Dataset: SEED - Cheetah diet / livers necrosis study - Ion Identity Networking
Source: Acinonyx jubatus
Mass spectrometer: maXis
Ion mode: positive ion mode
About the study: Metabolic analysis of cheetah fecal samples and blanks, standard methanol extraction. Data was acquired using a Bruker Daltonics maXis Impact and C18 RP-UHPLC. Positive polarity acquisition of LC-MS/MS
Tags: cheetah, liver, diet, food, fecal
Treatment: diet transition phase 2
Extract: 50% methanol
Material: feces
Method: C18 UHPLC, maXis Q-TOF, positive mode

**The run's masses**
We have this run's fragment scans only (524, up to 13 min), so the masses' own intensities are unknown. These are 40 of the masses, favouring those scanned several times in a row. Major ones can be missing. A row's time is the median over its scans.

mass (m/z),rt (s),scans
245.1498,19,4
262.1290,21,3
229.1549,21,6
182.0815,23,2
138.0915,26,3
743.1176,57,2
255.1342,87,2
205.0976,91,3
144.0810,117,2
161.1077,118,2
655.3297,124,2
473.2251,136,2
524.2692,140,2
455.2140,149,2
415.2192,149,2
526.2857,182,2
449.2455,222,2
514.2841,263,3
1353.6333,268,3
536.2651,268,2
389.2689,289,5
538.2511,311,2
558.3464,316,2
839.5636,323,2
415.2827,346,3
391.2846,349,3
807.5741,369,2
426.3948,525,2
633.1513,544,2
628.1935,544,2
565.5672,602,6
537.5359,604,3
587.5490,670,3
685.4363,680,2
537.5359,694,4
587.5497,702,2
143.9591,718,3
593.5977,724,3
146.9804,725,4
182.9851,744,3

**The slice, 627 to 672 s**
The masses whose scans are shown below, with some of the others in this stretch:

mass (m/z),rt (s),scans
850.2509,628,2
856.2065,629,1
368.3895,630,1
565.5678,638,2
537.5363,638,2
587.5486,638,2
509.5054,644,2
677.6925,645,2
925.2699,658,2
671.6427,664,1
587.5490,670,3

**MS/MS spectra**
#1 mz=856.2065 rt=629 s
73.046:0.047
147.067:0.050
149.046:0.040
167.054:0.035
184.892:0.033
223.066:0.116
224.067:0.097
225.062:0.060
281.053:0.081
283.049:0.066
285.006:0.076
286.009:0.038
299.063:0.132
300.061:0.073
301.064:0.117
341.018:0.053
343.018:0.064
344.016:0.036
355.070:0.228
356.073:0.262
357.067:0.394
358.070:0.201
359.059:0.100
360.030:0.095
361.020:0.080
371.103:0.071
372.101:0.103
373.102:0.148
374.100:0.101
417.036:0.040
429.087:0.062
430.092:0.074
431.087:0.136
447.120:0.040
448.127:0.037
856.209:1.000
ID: Small ions: 149.046 C6H5N4O+, 147.067 C7H7N4+.

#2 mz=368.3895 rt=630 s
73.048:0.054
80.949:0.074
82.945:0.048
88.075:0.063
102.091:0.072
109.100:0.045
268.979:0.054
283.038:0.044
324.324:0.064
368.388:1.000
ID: Ion formula probably C24H50NO+. A better scan would help confirm this.

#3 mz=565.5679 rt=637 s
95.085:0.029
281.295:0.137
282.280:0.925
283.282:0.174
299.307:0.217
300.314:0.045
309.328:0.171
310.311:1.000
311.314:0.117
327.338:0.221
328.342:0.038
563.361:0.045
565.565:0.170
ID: Likely N-[2-(hexadecanoylamino)ethyl]octadecanamide, CCCCCCCCCCCCCCCCCC(=O)NCCNC(=O)CCCCCCCCCCCCCCC or a close isomer (C36H72N2O2, [M+H]+). (p = 0.73).
Annotated peaks:
  565.565 C36H73N2O2+ precursor
  327.338 C20H43N2O+
  310.311 C20H40NO+
  299.307 C18H39N2O+
  282.280 C18H36NO+
  281.295 C18H37N2+

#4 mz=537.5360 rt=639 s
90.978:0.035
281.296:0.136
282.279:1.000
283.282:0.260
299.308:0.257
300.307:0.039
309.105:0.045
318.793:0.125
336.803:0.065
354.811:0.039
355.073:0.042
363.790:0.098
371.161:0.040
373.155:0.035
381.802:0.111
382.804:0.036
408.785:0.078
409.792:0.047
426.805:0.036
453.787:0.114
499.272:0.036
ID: Tentatively N-[2-(hexadecanoylamino)ethyl]hexadecanamide, CCCCCCCCCCCCCCCC(=O)NCCNC(=O)CCCCCCCCCCCCCCC or a related isomer (C34H68N2O2, [M+H]+). (p = 0.65). Class: Fatty Acyls.
Annotated peaks:
  282.279 C18H36NO+
  281.296 C18H37N2+

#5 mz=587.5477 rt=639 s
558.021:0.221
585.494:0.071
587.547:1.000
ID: Appears at about the same time as scan 3, and together they fit one molecule, C36H72N2O2, as [M+H]+ there and [M+Na]+ here. That would make the ion C36H72N2NaO2+.

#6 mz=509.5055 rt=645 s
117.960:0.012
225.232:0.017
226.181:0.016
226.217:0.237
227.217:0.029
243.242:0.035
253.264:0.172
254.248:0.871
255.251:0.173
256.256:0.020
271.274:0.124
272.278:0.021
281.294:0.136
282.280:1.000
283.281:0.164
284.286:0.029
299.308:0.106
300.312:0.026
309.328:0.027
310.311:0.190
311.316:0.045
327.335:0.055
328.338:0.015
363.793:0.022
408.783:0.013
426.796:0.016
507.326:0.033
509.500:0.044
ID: Tentatively N-[2-(tetradecanoylamino)ethyl]hexadecanamide, CCCCCCCCCCCCCCCC(=O)NCCNC(=O)CCCCCCCCCCCCC or a related isomer (C32H64N2O2, [M+H]+). (p = 0.50). Class: Fatty Acyls.
Annotated peaks:
  509.500 C32H65N2O2+ precursor
  310.311 C20H40NO+
  282.280 C18H36NO+
  271.274 C16H35N2O+
  254.248 C16H32NO+
  253.264 C16H33N2+
  226.217 C14H28NO+

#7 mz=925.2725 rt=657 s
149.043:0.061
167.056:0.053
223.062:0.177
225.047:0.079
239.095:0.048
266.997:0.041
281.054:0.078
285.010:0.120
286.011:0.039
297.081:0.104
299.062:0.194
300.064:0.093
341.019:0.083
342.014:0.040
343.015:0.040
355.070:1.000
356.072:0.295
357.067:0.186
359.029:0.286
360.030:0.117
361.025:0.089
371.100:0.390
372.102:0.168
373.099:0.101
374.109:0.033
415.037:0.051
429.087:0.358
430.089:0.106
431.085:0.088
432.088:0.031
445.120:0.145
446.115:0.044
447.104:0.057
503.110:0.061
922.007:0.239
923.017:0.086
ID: Reads as siloxane background ion. (p = 0.95)

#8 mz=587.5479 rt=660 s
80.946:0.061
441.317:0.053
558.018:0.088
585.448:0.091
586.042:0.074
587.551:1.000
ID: Reads as inorganic or metal-containing ion. A better scan would help confirm this. (p = 0.73)

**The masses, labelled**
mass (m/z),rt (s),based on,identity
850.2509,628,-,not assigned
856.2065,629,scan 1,not assigned
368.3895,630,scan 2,tentatively C24H50NO+
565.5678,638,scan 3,"likely N-[2-(hexadecanoylamino)ethyl]octadecanamide or an isomer, C36H72N2O2 [M+H]+, usually a lab contaminant"
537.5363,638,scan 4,"tentatively N-[2-(hexadecanoylamino)ethyl]hexadecanamide or an isomer, C34H68N2O2 [M+H]+, usually a lab contaminant"
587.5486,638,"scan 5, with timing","probably [M+Na]+ of the molecule that gives 565.5678 (likely N-[2-(hexadecanoylamino)ethyl]octadecanamide or an isomer), usually a lab contaminant"
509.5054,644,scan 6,"tentatively N-[2-(tetradecanoylamino)ethyl]hexadecanamide or an isomer, C32H64N2O2 [M+H]+, usually a lab contaminant"
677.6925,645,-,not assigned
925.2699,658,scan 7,probably a siloxane background ion
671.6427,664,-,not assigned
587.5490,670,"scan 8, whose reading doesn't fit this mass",not assigned

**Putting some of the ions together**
- At 638 s, 2 masses probably come from one molecule, likely N-[2-(hexadecanoylamino)ethyl]octadecanamide or an isomer (C36H72N2O2), usually a lab contaminant: 565.5678 [M+H]+ and 587.5486 [M+Na]+.